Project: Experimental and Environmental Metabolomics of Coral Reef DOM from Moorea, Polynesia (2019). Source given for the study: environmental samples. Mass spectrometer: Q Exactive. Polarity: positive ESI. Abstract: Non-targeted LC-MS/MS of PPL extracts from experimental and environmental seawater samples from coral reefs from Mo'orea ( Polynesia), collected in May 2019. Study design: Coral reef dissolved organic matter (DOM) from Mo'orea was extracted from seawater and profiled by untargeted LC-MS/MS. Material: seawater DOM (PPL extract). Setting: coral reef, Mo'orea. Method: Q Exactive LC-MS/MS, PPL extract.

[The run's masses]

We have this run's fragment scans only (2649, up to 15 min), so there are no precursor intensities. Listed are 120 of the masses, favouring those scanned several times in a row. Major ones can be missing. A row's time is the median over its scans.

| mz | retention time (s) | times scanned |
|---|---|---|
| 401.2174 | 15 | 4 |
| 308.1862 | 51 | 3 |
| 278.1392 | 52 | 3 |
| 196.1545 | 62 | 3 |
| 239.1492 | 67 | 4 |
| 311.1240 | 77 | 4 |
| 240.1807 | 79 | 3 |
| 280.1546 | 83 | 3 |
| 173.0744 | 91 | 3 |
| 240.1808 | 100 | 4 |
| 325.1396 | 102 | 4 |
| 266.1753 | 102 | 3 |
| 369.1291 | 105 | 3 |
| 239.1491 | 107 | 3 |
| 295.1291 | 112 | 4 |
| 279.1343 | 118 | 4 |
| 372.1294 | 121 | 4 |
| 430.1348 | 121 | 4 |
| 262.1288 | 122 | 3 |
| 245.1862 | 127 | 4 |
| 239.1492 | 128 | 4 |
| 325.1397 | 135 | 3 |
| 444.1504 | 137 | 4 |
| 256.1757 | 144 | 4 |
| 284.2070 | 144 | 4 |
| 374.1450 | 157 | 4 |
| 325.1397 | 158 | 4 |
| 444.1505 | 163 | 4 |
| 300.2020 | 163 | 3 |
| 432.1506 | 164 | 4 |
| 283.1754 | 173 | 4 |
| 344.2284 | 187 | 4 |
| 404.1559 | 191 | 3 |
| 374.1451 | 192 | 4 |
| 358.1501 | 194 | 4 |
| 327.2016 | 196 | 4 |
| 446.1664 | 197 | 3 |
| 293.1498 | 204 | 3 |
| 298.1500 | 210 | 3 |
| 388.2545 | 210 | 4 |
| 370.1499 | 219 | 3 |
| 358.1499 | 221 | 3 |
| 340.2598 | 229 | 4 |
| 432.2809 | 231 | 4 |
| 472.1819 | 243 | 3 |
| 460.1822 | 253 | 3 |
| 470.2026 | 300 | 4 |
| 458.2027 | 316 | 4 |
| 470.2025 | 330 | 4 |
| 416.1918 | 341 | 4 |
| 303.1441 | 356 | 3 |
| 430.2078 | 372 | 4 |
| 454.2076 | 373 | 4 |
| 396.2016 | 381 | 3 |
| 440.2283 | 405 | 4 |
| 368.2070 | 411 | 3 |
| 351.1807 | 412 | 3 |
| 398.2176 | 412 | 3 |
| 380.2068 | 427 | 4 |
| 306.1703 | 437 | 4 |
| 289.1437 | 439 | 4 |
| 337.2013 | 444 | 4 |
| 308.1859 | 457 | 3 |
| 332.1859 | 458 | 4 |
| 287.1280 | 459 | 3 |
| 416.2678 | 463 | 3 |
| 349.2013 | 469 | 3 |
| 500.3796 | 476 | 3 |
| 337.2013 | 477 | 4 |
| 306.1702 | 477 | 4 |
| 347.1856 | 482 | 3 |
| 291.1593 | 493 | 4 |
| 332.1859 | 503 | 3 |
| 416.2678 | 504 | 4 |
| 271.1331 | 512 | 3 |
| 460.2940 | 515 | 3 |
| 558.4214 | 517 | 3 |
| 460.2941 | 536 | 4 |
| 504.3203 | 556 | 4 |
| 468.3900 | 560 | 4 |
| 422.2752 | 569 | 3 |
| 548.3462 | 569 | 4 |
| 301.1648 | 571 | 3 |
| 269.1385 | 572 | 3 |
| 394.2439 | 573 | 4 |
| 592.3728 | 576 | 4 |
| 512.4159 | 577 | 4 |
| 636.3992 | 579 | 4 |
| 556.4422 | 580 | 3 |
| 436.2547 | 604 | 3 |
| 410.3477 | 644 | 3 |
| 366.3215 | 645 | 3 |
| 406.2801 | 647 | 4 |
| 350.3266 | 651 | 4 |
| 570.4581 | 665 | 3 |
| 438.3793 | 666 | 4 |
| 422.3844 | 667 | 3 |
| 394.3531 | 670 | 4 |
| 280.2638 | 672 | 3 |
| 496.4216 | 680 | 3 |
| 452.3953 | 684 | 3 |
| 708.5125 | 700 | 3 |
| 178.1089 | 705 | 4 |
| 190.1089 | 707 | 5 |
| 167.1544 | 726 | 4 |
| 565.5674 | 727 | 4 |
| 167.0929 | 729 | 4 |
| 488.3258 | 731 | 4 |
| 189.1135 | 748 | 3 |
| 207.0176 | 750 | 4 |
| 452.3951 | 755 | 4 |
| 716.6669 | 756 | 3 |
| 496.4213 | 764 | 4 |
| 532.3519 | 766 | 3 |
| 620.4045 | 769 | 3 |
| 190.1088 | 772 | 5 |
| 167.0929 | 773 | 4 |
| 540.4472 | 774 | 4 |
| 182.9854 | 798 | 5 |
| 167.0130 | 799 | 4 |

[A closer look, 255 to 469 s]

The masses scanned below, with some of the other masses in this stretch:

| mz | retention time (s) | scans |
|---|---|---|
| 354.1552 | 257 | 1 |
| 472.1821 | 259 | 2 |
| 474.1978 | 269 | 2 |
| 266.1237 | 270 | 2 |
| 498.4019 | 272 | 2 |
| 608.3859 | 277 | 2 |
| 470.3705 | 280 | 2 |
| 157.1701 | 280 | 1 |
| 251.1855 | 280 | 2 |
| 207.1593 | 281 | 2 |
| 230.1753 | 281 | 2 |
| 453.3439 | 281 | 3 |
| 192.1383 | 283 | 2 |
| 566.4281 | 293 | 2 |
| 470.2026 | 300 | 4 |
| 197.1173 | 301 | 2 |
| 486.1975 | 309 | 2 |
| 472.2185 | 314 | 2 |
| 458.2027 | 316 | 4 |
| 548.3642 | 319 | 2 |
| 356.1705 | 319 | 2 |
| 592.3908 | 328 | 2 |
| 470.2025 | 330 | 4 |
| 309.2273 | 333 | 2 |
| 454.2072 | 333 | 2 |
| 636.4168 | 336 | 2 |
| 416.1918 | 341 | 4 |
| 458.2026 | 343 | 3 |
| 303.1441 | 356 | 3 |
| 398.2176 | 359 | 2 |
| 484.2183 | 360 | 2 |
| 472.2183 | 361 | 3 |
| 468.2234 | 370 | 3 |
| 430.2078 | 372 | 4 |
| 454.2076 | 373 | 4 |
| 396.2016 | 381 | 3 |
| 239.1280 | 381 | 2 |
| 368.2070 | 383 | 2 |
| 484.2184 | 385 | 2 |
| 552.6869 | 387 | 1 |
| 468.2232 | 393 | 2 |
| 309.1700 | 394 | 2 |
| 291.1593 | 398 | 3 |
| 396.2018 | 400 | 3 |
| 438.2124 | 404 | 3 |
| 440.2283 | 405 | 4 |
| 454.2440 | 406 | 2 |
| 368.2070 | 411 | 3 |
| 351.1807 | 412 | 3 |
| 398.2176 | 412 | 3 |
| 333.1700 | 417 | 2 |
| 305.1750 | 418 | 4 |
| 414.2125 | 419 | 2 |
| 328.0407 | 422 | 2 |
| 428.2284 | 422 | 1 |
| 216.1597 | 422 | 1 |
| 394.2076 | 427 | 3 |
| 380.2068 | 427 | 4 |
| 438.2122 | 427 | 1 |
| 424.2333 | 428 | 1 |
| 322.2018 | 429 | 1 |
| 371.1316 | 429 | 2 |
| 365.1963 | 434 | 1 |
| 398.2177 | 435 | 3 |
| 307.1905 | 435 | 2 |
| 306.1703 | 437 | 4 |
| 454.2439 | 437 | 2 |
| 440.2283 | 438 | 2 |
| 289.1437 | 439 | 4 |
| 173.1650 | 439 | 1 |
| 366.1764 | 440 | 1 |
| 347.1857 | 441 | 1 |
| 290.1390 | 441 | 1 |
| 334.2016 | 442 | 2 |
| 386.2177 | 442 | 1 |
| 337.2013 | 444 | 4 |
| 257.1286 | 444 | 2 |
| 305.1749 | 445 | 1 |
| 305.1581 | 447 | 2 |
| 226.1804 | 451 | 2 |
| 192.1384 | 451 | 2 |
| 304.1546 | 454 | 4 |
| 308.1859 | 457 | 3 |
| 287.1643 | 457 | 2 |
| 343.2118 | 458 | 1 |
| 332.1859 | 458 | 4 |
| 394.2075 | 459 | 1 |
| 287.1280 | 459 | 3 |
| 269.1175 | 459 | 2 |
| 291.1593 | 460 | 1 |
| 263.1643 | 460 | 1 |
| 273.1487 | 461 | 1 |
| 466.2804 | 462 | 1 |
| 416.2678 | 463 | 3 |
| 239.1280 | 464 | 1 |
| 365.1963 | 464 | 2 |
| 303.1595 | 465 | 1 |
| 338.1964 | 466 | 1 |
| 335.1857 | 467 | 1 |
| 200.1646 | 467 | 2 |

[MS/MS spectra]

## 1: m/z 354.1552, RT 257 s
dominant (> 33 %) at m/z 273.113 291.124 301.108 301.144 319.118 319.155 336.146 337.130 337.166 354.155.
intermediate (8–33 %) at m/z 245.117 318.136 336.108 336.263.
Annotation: The ion is C17H24NO7+.
Fragment ions:
  m/z 354.155 C17H24NO7+ precursor
  m/z 319.118 C17H19O6+ (H2O + NH3 lost)
  m/z 301.108 C17H17O5+ (2 H2O + NH3 lost)
  m/z 291.124 C16H19O5+ (CH5NO2 lost)
  m/z 273.113 C16H17O4+
  m/z 245.117 C15H17O3+ (C2H7NO4 lost)

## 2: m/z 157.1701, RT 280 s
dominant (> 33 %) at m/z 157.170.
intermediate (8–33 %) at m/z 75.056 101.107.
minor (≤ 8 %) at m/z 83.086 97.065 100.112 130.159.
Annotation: Ion formula probably C9H21N2+.
Fragment ions:
  m/z 157.170 C9H21N2+ precursor
  m/z 130.159 C8H20N+ (HCN lost)
  m/z 101.107 C5H13N2+ (C4H8 lost)
  m/z 100.112 C6H14N+ (C3H7N lost)
  m/z 83.086 C6H11+ (C3H10N2 lost)
Possible structures for C9H20N2 [M+H]+ (probability):
  15% N,N-dibutylmethanimidamide, CCCCN(C=N)CCCC
  85% none of these

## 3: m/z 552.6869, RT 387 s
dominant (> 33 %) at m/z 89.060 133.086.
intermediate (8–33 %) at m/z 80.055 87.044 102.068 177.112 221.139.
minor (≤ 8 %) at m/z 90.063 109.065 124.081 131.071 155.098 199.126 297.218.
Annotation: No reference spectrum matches. Formula: undetermined. By mass alone: 133.086 C6H13O3+, 89.060 C4H9O2+, 87.044 C4H7O2+.

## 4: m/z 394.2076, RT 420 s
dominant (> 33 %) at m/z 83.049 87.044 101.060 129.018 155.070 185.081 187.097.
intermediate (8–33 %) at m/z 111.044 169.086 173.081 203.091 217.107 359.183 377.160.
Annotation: C17H32NO9+; most likely C17H28O9 as [M+NH4]+. No structure assigned. Class: Carboxylic acids and derivatives.
Fragment ions:
  m/z 217.107 C10H17O5+ (C7H15NO4 lost)
  m/z 203.091 C9H15O5+ (C8H17NO4 lost)
  m/z 187.097 C9H15O4+
  m/z 185.081 C9H13O4+
  m/z 173.081 C8H13O4+
  m/z 169.086 C9H13O3+
  m/z 155.070 C8H11O3+
  m/z 129.018 C5H5O4+
  m/z 111.044 C6H7O2+
  m/z 101.060 C5H9O2+
  m/z 87.044 C4H7O2+
  m/z 83.049 C5H7O+

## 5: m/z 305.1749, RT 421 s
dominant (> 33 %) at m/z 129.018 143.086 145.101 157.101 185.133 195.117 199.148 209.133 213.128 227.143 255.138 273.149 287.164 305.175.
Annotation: The ion is C18H25O4+.
Fragment ions:
  m/z 305.175 C18H25O4+ precursor
  m/z 287.164 C18H23O3+ (H2O lost)
  m/z 273.149 C17H21O3+ (CH4O lost)
  m/z 255.138 C17H19O2+
  m/z 227.143 C16H19O+ (C2H6O3 lost)
  m/z 213.128 C15H17O+ (C3H8O3 lost)
  m/z 209.133 C16H17+
  m/z 199.148 C15H19+ (C3H6O4 lost)
  m/z 195.117 C15H15+
  m/z 185.133 C14H17+ (C4H8O4 lost)
  m/z 157.101 C12H13+ (C6H12O4 lost)
  m/z 145.101 C11H13+ (C7H12O4 lost)
  m/z 143.086 C11H11+ (C7H14O4 lost)
  m/z 129.018 C5H5O4+ (C13H20 lost)

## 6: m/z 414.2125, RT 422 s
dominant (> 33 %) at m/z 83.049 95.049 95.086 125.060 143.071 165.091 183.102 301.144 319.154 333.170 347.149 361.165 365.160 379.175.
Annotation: The ion is C20H32NO8+.
Fragment ions:
  m/z 379.175 C20H27O7+ (H2O + NH3 lost)
  m/z 365.160 C19H25O7+
  m/z 361.165 C20H25O6+ (2 H2O + NH3 lost)
  m/z 347.149 C19H23O6+
  m/z 333.170 C19H25O5+
  m/z 319.154 C18H23O5+
  m/z 301.144 C18H21O4+
  m/z 183.102 C10H15O3+
  m/z 165.091 C10H13O2+
  m/z 143.071 C7H11O3+
  m/z 125.060 C7H9O2+
  m/z 95.086 C7H11+
  m/z 95.049 C6H7O+
  m/z 83.049 C5H7O+

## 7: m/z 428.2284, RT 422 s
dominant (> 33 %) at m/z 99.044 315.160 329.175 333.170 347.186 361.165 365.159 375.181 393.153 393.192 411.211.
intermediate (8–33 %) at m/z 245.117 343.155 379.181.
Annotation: C21H34NO8+; most likely C21H30O8 as [M+NH4]+. No structure assigned.
Fragment ions:
  m/z 393.192 C21H29O7+ (H2O + NH3 lost)
  m/z 375.181 C21H27O6+ (2 H2O + NH3 lost)
  m/z 365.159 C19H25O7+
  m/z 361.165 C20H25O6+
  m/z 347.186 C20H27O5+
  m/z 343.155 C20H23O5+
  m/z 333.170 C19H25O5+
  m/z 329.175 C20H25O4+
  m/z 315.160 C19H23O4+
  m/z 99.044 C5H7O2+

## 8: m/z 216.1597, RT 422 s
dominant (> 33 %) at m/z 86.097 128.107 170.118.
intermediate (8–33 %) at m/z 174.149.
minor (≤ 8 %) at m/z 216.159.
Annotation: Ethyl 3-(N-butylacetamido)propionate, CCCCN(CCC(=O)OCC)C(C)=O; C11H21NO3, [M+H]+. No standard was run. Class: Carboxylic acids and derivatives.
Fragment ions:
  m/z 216.159 C11H22NO3+ precursor
  m/z 174.149 C9H20NO2+ (C2H2O lost)
  m/z 170.118 C9H16NO2+ (C2H6O lost)
  m/z 128.107 C7H14NO+ from *CN(CCCC)C(C)=O
  m/z 86.097 C5H12N+ (C6H10O3 lost)
Possible structures for C11H21NO3 [M+H]+ (probability):
  96% Ethyl 3-(N-butylacetamido)propionate, CCCCN(CCC(=O)OCC)C(C)=O
  4% none of these

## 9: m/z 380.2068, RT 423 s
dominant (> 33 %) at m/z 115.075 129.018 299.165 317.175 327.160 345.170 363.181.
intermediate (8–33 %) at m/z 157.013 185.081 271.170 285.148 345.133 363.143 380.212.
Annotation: C20H30NO6+; most likely C20H26O6 as [M+NH4]+. No structure assigned.
Fragment ions:
  m/z 380.212 C20H30NO6+ precursor
  m/z 363.181 C20H27O6+ (NH3 lost)
  m/z 345.170 C20H25O5+ (H2O + NH3 lost)
  m/z 327.160 C20H23O4+ (2 H2O + NH3 lost)
  m/z 317.175 C19H25O4+ (CH5NO2 lost)
  m/z 299.165 C19H23O3+
  m/z 285.148 C18H21O3+
  m/z 271.170 C18H23O2+ (C2H7NO4 lost)
  m/z 185.081 C9H13O4+ (C11H17NO2 lost)
  m/z 157.013 C6H5O5+
  m/z 129.018 C5H5O4+
  m/z 115.075 C6H11O2+

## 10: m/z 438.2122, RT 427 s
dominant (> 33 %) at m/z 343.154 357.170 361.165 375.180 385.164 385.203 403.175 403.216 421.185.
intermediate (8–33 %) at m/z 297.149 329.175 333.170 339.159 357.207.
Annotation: C22H32NO8+; most likely C22H28O8 as [M+NH4]+. No structure assigned.
Fragment ions:
  m/z 421.185 C22H29O8+ (NH3 lost)
  m/z 403.175 C22H27O7+ (H2O + NH3 lost)
  m/z 375.180 C21H27O6+ (CH5NO2 lost)
  m/z 361.165 C20H25O6+ (C2H7NO2 lost)
  m/z 357.170 C21H25O5+
  m/z 343.154 C20H23O5+
  m/z 339.159 C21H23O4+
  m/z 333.170 C19H25O5+ (C3H7NO3 lost)
  m/z 329.175 C20H25O4+ (C2H7NO4 lost)
  m/z 297.149 C19H21O3+

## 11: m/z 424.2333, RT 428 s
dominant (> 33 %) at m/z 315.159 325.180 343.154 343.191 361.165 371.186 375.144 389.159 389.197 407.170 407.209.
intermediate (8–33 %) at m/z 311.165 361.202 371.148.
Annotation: C22H34NO7+; most likely C22H30O7 as [M+NH4]+. No structure assigned.
Fragment ions:
  m/z 389.197 C22H29O6+ (H2O + NH3 lost)
  m/z 371.186 C22H27O5+ (2 H2O + NH3 lost)
  m/z 361.202 C21H29O5+ (CH5NO2 lost)
  m/z 361.165 C20H25O6+
  m/z 343.191 C21H27O4+
  m/z 343.154 C20H23O5+
  m/z 325.180 C21H25O3+
  m/z 315.159 C19H23O4+
  m/z 311.165 C20H23O3+

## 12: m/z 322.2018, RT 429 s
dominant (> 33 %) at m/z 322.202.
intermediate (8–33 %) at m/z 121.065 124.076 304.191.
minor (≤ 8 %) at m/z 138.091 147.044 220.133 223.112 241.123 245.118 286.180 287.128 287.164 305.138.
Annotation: The ion is C18H28NO4+.
Fragment ions:
  m/z 322.202 C18H28NO4+ precursor
  m/z 304.191 C18H26NO3+ (H2O lost)
  m/z 287.164 C18H23O3+ (H2O + NH3 lost)
  m/z 286.180 C18H24NO2+ (2 H2O lost)
  m/z 245.118 C15H17O3+
  m/z 241.123 C16H17O2+
  m/z 223.112 C16H15O+
  m/z 220.133 C13H18NO2+ (C5H10O2 lost)
  m/z 147.044 C9H7O2+ (C9H21NO2 lost)
  m/z 138.091 C8H12NO+ (C10H16O3 lost)
  m/z 124.076 C7H10NO+ (C11H18O3 lost)
  m/z 121.065 C8H9O+

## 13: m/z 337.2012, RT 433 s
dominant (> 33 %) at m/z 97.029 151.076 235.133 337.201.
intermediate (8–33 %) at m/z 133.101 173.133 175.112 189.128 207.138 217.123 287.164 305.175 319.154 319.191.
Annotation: The ion is C19H29O5+.
Fragment ions:
  m/z 337.201 C19H29O5+ precursor
  m/z 319.191 C19H27O4+ (H2O lost)
  m/z 305.175 C18H25O4+ (CH4O lost)
  m/z 287.164 C18H23O3+
  m/z 235.133 C14H19O3+ (C5H10O2 lost)
  m/z 217.123 C14H17O2+ (C5H12O3 lost)
  m/z 207.138 C13H19O2+ (C6H10O3 lost)
  m/z 189.128 C13H17O+ (C6H12O4 lost)
  m/z 175.112 C12H15O+ (C7H14O4 lost)
  m/z 173.133 C13H17+ (C6H12O5 lost)
  m/z 151.076 C9H11O2+ (C10H18O3 lost)
  m/z 133.101 C10H13+
  m/z 97.029 C5H5O2+

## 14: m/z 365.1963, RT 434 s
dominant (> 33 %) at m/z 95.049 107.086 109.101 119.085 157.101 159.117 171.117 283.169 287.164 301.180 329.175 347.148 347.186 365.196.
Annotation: The ion is C20H29O6+.
Fragment ions:
  m/z 365.196 C20H29O6+ precursor
  m/z 347.186 C20H27O5+ (H2O lost)
  m/z 329.175 C20H25O4+ (2 H2O lost)
  m/z 301.180 C19H25O3+ (CH2O2 + H2O lost)
  m/z 287.164 C18H23O3+ (C2H6O3 lost)
  m/z 283.169 C19H23O2+
  m/z 171.117 C13H15+ (C7H14O6 lost)
  m/z 159.117 C12H15+
  m/z 157.101 C12H13+
  m/z 119.085 C9H11+
  m/z 109.101 C8H13+
  m/z 107.086 C8H11+
  m/z 95.049 C6H7O+

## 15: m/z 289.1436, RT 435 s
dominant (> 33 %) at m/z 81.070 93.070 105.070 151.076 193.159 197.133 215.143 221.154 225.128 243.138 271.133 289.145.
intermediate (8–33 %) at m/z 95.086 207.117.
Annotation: The ion is C17H21O4+.
Fragment ions:
  m/z 289.145 C17H21O4+ precursor
  m/z 271.133 C17H19O3+ (H2O lost)
  m/z 243.138 C16H19O2+ (CH2O2 lost)
  m/z 225.128 C16H17O+ (CH2O2 + H2O lost)
  m/z 215.143 C15H19O+ (C2H2O3 lost)
  m/z 207.117 C16H15+
  m/z 197.133 C15H17+ (C2H4O4 lost)
  m/z 151.076 C9H11O2+ (C8H10O2 lost)
  m/z 105.070 C8H9+ (C9H12O4 lost)
  m/z 95.086 C7H11+ (C10H10O4 lost)
  m/z 93.070 C7H9+ (C10H12O4 lost)
  m/z 81.070 C6H9+

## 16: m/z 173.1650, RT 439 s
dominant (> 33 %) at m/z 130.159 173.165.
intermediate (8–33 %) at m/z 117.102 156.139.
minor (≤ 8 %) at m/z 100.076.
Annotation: C9H21N2O+; most likely C9H20N2O as [M+H]+. No structure assigned. Class: Organic carbonic acids and derivatives.
Fragment ions:
  m/z 173.165 C9H21N2O+ precursor
  m/z 156.139 C9H18NO+ (NH3 lost)
  m/z 130.159 C8H20N+ (HNCO lost)
  m/z 117.102 C5H13N2O+ (C4H8 lost)
Possible structures for C9H20N2O [M+H]+ (probability):
  46% 1,1-dibutylurea, CCCCN(CCCC)C(N)=O
  54% none of these

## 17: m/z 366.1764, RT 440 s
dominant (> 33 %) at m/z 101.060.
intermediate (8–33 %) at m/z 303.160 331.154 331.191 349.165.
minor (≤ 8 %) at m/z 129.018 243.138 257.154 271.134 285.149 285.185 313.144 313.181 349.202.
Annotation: Ion formula probably C15H28NO9+.
Fragment ions:
  m/z 101.060 C5H9O2+

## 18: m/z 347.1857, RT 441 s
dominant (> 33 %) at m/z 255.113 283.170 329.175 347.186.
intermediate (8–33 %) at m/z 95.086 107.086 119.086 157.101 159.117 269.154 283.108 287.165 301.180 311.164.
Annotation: The ion is C20H27O5+.
Fragment ions:
  m/z 347.186 C20H27O5+ precursor
  m/z 329.175 C20H25O4+ (H2O lost)
  m/z 311.164 C20H23O3+ (2 H2O lost)
  m/z 301.180 C19H25O3+ (CH2O2 lost)
  m/z 287.165 C18H23O3+ (C2H4O2 lost)
  m/z 283.170 C19H23O2+ (CH2O2 + H2O lost)
  m/z 269.154 C18H21O2+ (C2H6O3 lost)
  m/z 159.117 C12H15+ (C8H12O5 lost)
  m/z 157.101 C12H13+ (C8H14O5 lost)
  m/z 119.086 C9H11+
  m/z 107.086 C8H11+
  m/z 95.086 C7H11+

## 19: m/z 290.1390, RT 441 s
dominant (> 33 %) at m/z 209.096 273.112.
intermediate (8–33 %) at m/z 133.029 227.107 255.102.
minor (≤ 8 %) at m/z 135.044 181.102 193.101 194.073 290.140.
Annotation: C16H20NO4+; most likely C16H16O4 as [M+NH4]+. No structure assigned.
Fragment ions:
  m/z 290.140 C16H20NO4+ precursor
  m/z 273.112 C16H17O4+ (NH3 lost)
  m/z 255.102 C16H15O3+ (H2O + NH3 lost)
  m/z 227.107 C15H15O2+ (CH5NO2 lost)
  m/z 209.096 C15H13O+
  m/z 135.044 C8H7O2+ (C8H13NO2 lost)
  m/z 133.029 C8H5O2+ (C8H15NO2 lost)

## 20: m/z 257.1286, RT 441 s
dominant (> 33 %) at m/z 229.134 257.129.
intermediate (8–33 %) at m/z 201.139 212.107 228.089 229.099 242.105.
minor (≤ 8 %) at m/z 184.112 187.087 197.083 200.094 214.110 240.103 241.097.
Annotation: The ion is C15H17N2O2+.
Fragment ions:
  m/z 257.129 C15H17N2O2+ precursor
  m/z 242.105 C14H14N2O2+•
  m/z 241.097 C14H13N2O2+ (CH4 lost)
  m/z 240.103 C15H14NO2+ (NH3 lost)
  m/z 229.134 C14H17N2O+ (CO lost)
  m/z 228.089 C13H12N2O2+•
  m/z 212.107 C14H14NO+ (CH3NO lost)
  m/z 201.139 C13H17N2+ (C2O2 lost)
  m/z 187.087 C11H11N2O+ (C4H6O lost)
  m/z 184.112 C13H14N+ (C2H3NO2 lost)

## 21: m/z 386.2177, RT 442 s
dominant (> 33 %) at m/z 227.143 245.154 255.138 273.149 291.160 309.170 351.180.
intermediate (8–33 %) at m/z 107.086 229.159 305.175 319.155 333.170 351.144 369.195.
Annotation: C19H32NO7+; most likely C19H28O7 as [M+NH4]+. No structure assigned.
Fragment ions:
  m/z 351.180 C19H27O6+ (H2O + NH3 lost)
  m/z 333.170 C19H25O5+ (2 H2O + NH3 lost)
  m/z 319.155 C18H23O5+
  m/z 309.170 C17H25O5+ (C2H7NO2 lost)
  m/z 305.175 C18H25O4+
  m/z 291.160 C17H23O4+
  m/z 273.149 C17H21O3+
  m/z 255.138 C17H19O2+
  m/z 245.154 C16H21O2+
  m/z 229.159 C16H21O+
  m/z 227.143 C16H19O+
  m/z 107.086 C8H11+

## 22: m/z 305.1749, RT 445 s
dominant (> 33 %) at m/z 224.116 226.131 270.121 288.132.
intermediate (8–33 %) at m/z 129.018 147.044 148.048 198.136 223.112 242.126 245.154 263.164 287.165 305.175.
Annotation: The ion is C18H25O4+. A better scan would help confirm this. Much of the strong signal is not assigned to this ion.

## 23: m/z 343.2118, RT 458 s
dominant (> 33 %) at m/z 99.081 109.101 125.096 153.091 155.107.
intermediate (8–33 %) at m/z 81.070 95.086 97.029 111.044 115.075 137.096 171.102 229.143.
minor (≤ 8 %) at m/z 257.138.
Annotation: The ion is C18H31O6+.
Fragment ions:
  m/z 257.138 C13H21O5+ (C5H10O lost)
  m/z 229.143 C12H21O4+ (C6H10O2 lost)
  m/z 171.102 C9H15O3+ (C9H16O3 lost)
  m/z 155.107 C9H15O2+ (C9H16O4 lost)
  m/z 153.091 C9H13O2+ (C9H18O4 lost)
  m/z 137.096 C9H13O+
  m/z 125.096 C8H13O+
  m/z 115.075 C6H11O2+
  m/z 111.044 C6H7O2+
  m/z 109.101 C8H13+
  m/z 99.081 C6H11O+
  m/z 97.029 C5H5O2+
  m/z 95.086 C7H11+
  m/z 81.070 C6H9+

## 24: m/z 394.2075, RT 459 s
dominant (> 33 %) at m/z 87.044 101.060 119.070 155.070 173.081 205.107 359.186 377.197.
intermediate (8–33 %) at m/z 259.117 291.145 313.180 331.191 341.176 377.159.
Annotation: C17H32NO9+; most likely C17H28O9 as [M+NH4]+. No structure assigned. Class: Carboxylic acids and derivatives.
Fragment ions:
  m/z 291.145 C13H23O7+ (C4H9NO2 lost)
  m/z 205.107 C9H17O5+ (C8H15NO4 lost)
  m/z 173.081 C8H13O4+
  m/z 155.070 C8H11O3+
  m/z 119.070 C5H11O3+
  m/z 101.060 C5H9O2+
  m/z 87.044 C4H7O2+

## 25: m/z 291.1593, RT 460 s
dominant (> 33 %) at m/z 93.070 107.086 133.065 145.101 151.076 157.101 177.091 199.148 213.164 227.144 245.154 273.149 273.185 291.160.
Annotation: The ion is C17H23O4+.
Fragment ions:
  m/z 291.160 C17H23O4+ precursor
  m/z 273.149 C17H21O3+ (H2O lost)
  m/z 245.154 C16H21O2+ (CH2O2 lost)
  m/z 227.144 C16H19O+ (CH2O2 + H2O lost)
  m/z 213.164 C16H21+ (CH2O4 lost)
  m/z 199.148 C15H19+ (C2H4O4 lost)
  m/z 177.091 C11H13O2+ (C6H10O2 lost)
  m/z 157.101 C12H13+ (C5H10O4 lost)
  m/z 151.076 C9H11O2+ (C8H12O2 lost)
  m/z 145.101 C11H13+ (C6H10O4 lost)
  m/z 133.065 C9H9O+ (C8H14O3 lost)
  m/z 107.086 C8H11+ (C9H12O4 lost)
  m/z 93.070 C7H9+ (C10H14O4 lost)

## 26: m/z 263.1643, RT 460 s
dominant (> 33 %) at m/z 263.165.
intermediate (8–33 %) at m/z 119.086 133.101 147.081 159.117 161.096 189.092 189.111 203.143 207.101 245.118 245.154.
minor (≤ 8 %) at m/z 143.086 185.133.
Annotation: The ion is C16H23O3+.
Fragment ions:
  m/z 263.165 C16H23O3+ precursor
  m/z 245.154 C16H21O2+ (H2O lost)
  m/z 207.101 C12H15O3+ (C4H8 lost)
  m/z 203.143 C14H19O+ (C2H4O2 lost)
  m/z 189.092 C12H13O2+ (C4H10O lost)
  m/z 185.133 C14H17+ (C2H6O3 lost)
  m/z 161.096 C11H13O+ (C5H10O2 lost)
  m/z 159.117 C12H15+ (C4H8O3 lost)
  m/z 147.081 C10H11O+ (C6H12O2 lost)
  m/z 143.086 C11H11+ (C5H12O3 lost)
  m/z 133.101 C10H13+ (C6H10O3 lost)
  m/z 119.086 C9H11+ (C7H12O3 lost)

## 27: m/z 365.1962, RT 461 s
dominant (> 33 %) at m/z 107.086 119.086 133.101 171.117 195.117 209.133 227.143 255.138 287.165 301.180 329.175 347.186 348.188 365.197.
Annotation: The ion is C20H29O6+.
Fragment ions:
  m/z 365.197 C20H29O6+ precursor
  m/z 347.186 C20H27O5+ (H2O lost)
  m/z 329.175 C20H25O4+ (2 H2O lost)
  m/z 301.180 C19H25O3+ (CH2O2 + H2O lost)
  m/z 287.165 C18H23O3+ (C2H6O3 lost)
  m/z 255.138 C17H19O2+
  m/z 227.143 C16H19O+ (C4H10O5 lost)
  m/z 195.117 C15H15+
  m/z 171.117 C13H15+ (C7H14O6 lost)
  m/z 133.101 C10H13+
  m/z 119.086 C9H11+
  m/z 107.086 C8H11+

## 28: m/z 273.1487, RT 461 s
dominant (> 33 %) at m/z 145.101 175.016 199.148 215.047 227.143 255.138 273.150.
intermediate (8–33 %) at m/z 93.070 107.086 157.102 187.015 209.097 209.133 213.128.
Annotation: The ion is C17H21O3+. May be an in-source fragment.
Fragment ions:
  m/z 273.150 C17H21O3+ precursor
  m/z 255.138 C17H19O2+ (H2O lost)
  m/z 227.143 C16H19O+ (CH2O2 lost)
  m/z 213.128 C15H17O+ (C2H4O2 lost)
  m/z 209.133 C16H17+ (CH2O2 + H2O lost)
  m/z 209.097 C15H13O+
  m/z 199.148 C15H19+ (C2H2O3 lost)
  m/z 157.102 C12H13+ (C5H8O3 lost)
  m/z 145.101 C11H13+ (C6H8O3 lost)
  m/z 107.086 C8H11+ (C9H10O3 lost)
  m/z 93.070 C7H9+ (C10H12O3 lost)

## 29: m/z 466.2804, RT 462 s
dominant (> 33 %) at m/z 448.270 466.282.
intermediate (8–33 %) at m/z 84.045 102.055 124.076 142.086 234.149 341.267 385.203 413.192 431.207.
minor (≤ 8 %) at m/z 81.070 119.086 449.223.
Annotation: The ion is C25H40NO7+.
Fragment ions:
  m/z 466.282 C25H40NO7+ precursor
  m/z 448.270 C25H38NO6+ (H2O lost)
  m/z 234.149 C14H20NO2+
  m/z 142.086 C7H12NO2+
  m/z 124.076 C7H10NO+
  m/z 119.086 C9H11+
  m/z 102.055 C4H8NO2+
  m/z 84.045 C4H6NO+
  m/z 81.070 C6H9+

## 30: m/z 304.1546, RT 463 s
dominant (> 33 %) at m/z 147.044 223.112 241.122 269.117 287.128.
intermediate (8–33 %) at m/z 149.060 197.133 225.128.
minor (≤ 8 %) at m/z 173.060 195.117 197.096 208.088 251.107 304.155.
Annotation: C17H22NO4+; most likely C17H18O4 as [M+NH4]+. No structure assigned.
Fragment ions:
  m/z 304.155 C17H22NO4+ precursor
  m/z 287.128 C17H19O4+ (NH3 lost)
  m/z 269.117 C17H17O3+ (H2O + NH3 lost)
  m/z 251.107 C17H15O2+ (2 H2O + NH3 lost)
  m/z 241.122 C16H17O2+ (CH5NO2 lost)
  m/z 225.128 C16H17O+ (CH5NO3 lost)
  m/z 223.112 C16H15O+
  m/z 197.133 C15H17+ (C2H5NO4 lost)
  m/z 197.096 C14H13O+ (C3H9NO3 lost)
  m/z 195.117 C15H15+ (C2H7NO4 lost)
  m/z 173.060 C11H9O2+ (C6H13NO2 lost)
  m/z 149.060 C9H9O2+ (C8H13NO2 lost)
  m/z 147.044 C9H7O2+ (C8H15NO2 lost)

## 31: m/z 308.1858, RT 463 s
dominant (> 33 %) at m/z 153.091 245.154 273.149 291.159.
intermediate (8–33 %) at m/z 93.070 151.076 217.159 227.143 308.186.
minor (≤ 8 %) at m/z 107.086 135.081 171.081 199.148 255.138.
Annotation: C17H26NO4+; most likely C17H22O4 as [M+NH4]+. No structure assigned.
Fragment ions:
  m/z 308.186 C17H26NO4+ precursor
  m/z 291.159 C17H23O4+ (NH3 lost)
  m/z 273.149 C17H21O3+ (H2O + NH3 lost)
  m/z 255.138 C17H19O2+ (2 H2O + NH3 lost)
  m/z 245.154 C16H21O2+ (CH5NO2 lost)
  m/z 227.143 C16H19O+
  m/z 217.159 C15H21O+ (C2H5NO3 lost)
  m/z 199.148 C15H19+ (C2H7NO4 lost)
  m/z 153.091 C9H13O2+ (C8H13NO2 lost)
  m/z 151.076 C9H11O2+ (C8H15NO2 lost)
  m/z 107.086 C8H11+
  m/z 93.070 C7H9+

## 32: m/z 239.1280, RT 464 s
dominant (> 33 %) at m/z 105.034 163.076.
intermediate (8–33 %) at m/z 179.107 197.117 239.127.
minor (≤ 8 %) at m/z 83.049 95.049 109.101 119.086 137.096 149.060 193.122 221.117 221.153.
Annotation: C13H19O4+; most likely C13H18O4 as [M+H]+. No structure assigned.
Fragment ions:
  m/z 239.127 C13H19O4+ precursor
  m/z 221.117 C13H17O3+ (H2O lost)
  m/z 197.117 C11H17O3+ (C2H2O lost)
  m/z 193.122 C12H17O2+ (CH2O2 lost)
  m/z 179.107 C11H15O2+ (C2H4O2 lost)
  m/z 163.076 C10H11O2+ (C3H8O2 lost)
  m/z 149.060 C9H9O2+ (C4H10O2 lost)
  m/z 109.101 C8H13+ (C5H6O4 lost)
  m/z 105.034 C7H5O+ (C6H14O3 lost)
  m/z 95.049 C6H7O+ (C7H12O3 lost)
  m/z 83.049 C5H7O+ (C8H12O3 lost)

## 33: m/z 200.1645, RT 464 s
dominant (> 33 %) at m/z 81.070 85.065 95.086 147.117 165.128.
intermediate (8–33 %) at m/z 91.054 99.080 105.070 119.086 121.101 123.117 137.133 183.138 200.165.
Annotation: The ion is C11H22NO2+.
Fragment ions:
  m/z 200.165 C11H22NO2+ precursor
  m/z 183.138 C11H19O2+ (NH3 lost)
  m/z 165.128 C11H17O+ (H2O + NH3 lost)
  m/z 147.117 C11H15+ (2 H2O + NH3 lost)
  m/z 137.133 C10H17+ (CH5NO2 lost)
  m/z 123.117 C9H15+ (C2H7NO2 lost)
  m/z 121.101 C9H13+
  m/z 119.086 C9H11+
  m/z 105.070 C8H9+
  m/z 99.080 C6H11O+ (C5H11NO lost)
  m/z 95.086 C7H11+ (C4H11NO2 lost)
  m/z 91.054 C7H7+
  m/z 85.065 C5H9O+ (C6H13NO lost)
  m/z 81.070 C6H9+ (C5H13NO2 lost)

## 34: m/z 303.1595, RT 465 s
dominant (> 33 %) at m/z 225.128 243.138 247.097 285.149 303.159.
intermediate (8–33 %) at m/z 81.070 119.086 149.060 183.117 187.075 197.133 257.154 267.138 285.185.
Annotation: The ion is C18H23O4+.
Fragment ions:
  m/z 303.159 C18H23O4+ precursor
  m/z 285.149 C18H21O3+ (H2O lost)
  m/z 267.138 C18H19O2+ (2 H2O lost)
  m/z 257.154 C17H21O2+ (CH2O2 lost)
  m/z 247.097 C14H15O4+ (C4H8 lost)
  m/z 243.138 C16H19O2+ (C2H4O2 lost)
  m/z 225.128 C16H17O+ (C2H6O3 lost)
  m/z 197.133 C15H17+ (C3H6O4 lost)
  m/z 187.075 C12H11O2+ (C6H12O2 lost)
  m/z 183.117 C14H15+ (C4H8O4 lost)
  m/z 149.060 C9H9O2+ (C9H14O2 lost)
  m/z 119.086 C9H11+ (C9H12O4 lost)
  m/z 81.070 C6H9+

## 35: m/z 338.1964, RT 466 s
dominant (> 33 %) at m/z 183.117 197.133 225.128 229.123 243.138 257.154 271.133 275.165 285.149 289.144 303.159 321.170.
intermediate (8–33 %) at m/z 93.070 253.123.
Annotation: C18H28NO5+; most likely C18H24O5 as [M+NH4]+. No structure assigned.
Fragment ions:
  m/z 321.170 C18H25O5+ (NH3 lost)
  m/z 303.159 C18H23O4+ (H2O + NH3 lost)
  m/z 289.144 C17H21O4+
  m/z 285.149 C18H21O3+ (2 H2O + NH3 lost)
  m/z 275.165 C17H23O3+ (CH5NO2 lost)
  m/z 271.133 C17H19O3+
  m/z 257.154 C17H21O2+
  m/z 253.123 C17H17O2+
  m/z 243.138 C16H19O2+
  m/z 229.123 C15H17O2+
  m/z 225.128 C16H17O+
  m/z 197.133 C15H17+
  m/z 183.117 C14H15+
  m/z 93.070 C7H9+

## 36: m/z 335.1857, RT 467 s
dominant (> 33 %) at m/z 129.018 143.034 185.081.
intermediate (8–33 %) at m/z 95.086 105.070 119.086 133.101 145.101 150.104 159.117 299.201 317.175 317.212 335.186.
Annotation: The ion is C19H27O5+.
Fragment ions:
  m/z 335.186 C19H27O5+ precursor
  m/z 317.175 C19H25O4+ (H2O lost)
  m/z 185.081 C9H13O4+ (C10H14O lost)
  m/z 159.117 C12H15+ (C7H12O5 lost)
  m/z 150.104 C10H14O+•
  m/z 145.101 C11H13+ (C8H14O5 lost)
  m/z 143.034 C6H7O4+ (C13H20O lost)
  m/z 133.101 C10H13+
  m/z 129.018 C5H5O4+
  m/z 119.086 C9H11+
  m/z 105.070 C8H9+
  m/z 95.086 C7H11+

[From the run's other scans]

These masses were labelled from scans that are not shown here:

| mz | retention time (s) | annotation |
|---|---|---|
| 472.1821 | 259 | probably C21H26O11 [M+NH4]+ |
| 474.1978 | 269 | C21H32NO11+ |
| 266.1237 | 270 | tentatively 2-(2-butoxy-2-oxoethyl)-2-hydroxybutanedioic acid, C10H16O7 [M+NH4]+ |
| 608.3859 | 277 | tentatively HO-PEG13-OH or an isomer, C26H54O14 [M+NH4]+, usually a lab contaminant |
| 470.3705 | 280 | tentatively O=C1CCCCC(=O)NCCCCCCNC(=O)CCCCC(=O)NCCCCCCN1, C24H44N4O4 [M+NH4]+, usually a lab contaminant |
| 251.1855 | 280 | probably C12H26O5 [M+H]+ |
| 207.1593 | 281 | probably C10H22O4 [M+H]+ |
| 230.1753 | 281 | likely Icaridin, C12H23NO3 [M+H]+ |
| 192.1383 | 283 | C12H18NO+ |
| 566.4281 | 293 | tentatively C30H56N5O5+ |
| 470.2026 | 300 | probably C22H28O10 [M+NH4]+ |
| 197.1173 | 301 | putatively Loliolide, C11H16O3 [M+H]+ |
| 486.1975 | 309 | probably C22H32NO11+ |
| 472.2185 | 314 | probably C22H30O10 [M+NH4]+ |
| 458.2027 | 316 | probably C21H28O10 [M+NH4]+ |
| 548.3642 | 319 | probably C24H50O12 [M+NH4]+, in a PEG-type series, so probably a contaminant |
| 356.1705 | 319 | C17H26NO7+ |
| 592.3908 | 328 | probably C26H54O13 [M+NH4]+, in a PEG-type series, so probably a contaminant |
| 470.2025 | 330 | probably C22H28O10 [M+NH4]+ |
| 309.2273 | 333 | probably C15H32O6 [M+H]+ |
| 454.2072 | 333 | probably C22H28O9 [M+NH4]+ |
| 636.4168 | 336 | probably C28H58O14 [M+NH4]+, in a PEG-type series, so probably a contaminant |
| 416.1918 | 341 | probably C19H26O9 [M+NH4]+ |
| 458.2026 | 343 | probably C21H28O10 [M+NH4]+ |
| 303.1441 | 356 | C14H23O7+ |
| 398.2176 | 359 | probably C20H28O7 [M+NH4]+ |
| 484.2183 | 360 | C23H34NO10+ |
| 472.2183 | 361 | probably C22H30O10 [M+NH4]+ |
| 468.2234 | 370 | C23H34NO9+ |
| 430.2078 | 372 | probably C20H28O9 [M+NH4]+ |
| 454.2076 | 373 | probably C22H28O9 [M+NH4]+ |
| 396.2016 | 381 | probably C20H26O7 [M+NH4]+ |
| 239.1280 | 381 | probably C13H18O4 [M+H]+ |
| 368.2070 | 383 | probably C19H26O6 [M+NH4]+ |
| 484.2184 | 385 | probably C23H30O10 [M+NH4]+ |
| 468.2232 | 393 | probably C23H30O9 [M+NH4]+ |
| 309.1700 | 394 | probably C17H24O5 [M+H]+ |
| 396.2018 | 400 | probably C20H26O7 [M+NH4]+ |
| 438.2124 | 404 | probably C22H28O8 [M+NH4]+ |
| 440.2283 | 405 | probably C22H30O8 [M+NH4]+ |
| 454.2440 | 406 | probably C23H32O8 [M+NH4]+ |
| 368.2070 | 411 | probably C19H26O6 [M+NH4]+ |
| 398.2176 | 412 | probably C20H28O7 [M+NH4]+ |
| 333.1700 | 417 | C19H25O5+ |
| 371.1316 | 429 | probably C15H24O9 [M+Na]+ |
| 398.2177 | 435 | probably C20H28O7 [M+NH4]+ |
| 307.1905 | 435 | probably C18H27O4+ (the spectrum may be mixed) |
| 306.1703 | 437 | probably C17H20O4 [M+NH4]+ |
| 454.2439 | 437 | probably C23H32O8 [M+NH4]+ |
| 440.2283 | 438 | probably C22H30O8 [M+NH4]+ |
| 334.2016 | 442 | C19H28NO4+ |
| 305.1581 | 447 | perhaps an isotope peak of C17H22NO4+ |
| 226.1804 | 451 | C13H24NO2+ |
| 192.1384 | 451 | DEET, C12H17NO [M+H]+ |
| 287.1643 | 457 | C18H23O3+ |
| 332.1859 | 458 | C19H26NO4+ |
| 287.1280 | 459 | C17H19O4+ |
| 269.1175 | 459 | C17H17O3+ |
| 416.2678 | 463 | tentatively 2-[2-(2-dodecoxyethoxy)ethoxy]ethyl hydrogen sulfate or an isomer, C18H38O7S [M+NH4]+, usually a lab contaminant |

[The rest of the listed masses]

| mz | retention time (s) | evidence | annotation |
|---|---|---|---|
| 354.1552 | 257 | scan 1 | C17H24NO7+ |
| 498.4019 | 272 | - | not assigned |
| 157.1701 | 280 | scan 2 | tentatively C9H21N2+ |
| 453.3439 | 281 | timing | probably [M+H]+ of the molecule that gives 470.3705 (tentatively O=C1CCCCC(=O)NCCCCCCNC(=O)CCCCC(=O)NCCCCCCN1), usually a lab contaminant |
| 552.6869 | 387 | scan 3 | not assigned |
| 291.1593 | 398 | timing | probably [M+H-H2O]+ of the molecule that gives 309.1700 (C17H24O5) |
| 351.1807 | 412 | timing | probably [M+H]+ of the molecule that gives 368.2070 (C19H26O6) |
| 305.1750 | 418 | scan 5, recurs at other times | C18H25O4+ (perhaps background, or a peak's tail) |
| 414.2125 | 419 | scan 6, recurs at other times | C20H32NO8+ (perhaps background, or a peak's tail) |
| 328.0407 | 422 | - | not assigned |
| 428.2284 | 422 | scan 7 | probably C21H30O8 [M+NH4]+ |
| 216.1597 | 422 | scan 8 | Ethyl 3-(N-butylacetamido)propionate, C11H21NO3 [M+H]+ |
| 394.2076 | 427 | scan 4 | probably C17H28O9 [M+NH4]+ |
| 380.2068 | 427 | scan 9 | probably C20H26O6 [M+NH4]+ |
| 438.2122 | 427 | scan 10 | probably C22H28O8 [M+NH4]+ |
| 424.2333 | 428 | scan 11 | probably C22H30O7 [M+NH4]+ |
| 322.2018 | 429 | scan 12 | C18H28NO4+ |
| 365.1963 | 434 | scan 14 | C20H29O6+ |
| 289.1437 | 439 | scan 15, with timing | probably [M+H]+ of the molecule that gives 306.1703 (C17H20O4) |
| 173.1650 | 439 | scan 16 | probably C9H20N2O [M+H]+ |
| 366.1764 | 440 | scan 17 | tentatively C15H28NO9+ |
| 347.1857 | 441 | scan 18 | C20H27O5+ |
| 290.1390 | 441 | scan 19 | probably C16H16O4 [M+NH4]+ |
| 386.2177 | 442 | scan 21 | probably C19H28O7 [M+NH4]+ |
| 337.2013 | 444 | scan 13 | C19H29O5+ |
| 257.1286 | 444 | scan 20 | C15H17N2O2+ |
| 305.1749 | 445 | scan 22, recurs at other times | probably C18H25O4+ (the spectrum may be mixed) (perhaps background, or a peak's tail) |
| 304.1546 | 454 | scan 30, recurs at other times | probably C17H18O4 [M+NH4]+ (perhaps background, or a peak's tail) |
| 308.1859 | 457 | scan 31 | probably C17H22O4 [M+NH4]+ |
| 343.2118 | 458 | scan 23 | C18H31O6+ |
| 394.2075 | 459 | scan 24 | probably C17H28O9 [M+NH4]+ |
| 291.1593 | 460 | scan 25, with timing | probably [M+H]+ of the molecule that gives 308.1859 (C17H22O4) |
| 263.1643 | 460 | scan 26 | C16H23O3+ |
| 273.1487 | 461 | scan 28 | C17H21O3+ |
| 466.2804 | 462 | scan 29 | C25H40NO7+ |
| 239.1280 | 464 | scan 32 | probably C13H18O4 [M+H]+ |
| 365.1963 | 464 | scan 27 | C20H29O6+ |
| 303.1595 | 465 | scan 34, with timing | probably [M+H-H2O]+ of the molecule that gives 338.1964 (C18H24O5) |
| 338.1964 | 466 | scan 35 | probably C18H24O5 [M+NH4]+ |
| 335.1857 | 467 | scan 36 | C19H27O5+ |
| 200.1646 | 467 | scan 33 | C11H22NO2+ |

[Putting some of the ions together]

- At 280 s, 2 masses probably come from one molecule, tentatively O=C1CCCCC(=O)NCCCCCCNC(=O)CCCCC(=O)NCCCCCCN1 (C24H44N4O4), usually a lab contaminant: 470.3705 [M+NH4]+ and 453.3439 [M+H]+.
- At 394 s, 2 masses probably come from one molecule, C17H24O5: 309.1700 [M+H]+ and 291.1593 [M+H-H2O]+.
- At 411 s, 2 masses probably come from one molecule, C19H26O6: 368.2070 [M+NH4]+ and 351.1807 [M+H]+.
- At 437 s, 2 masses probably come from one molecule, C17H20O4: 306.1703 [M+NH4]+ and 289.1437 [M+H]+.
- At 457 s, 2 masses probably come from one molecule, C17H22O4: 308.1859 [M+NH4]+ and 291.1593 [M+H]+.
- At 466 s, 2 masses probably come from one molecule, C18H24O5: 338.1964 [M+NH4]+ and 303.1595 [M+H-H2O]+.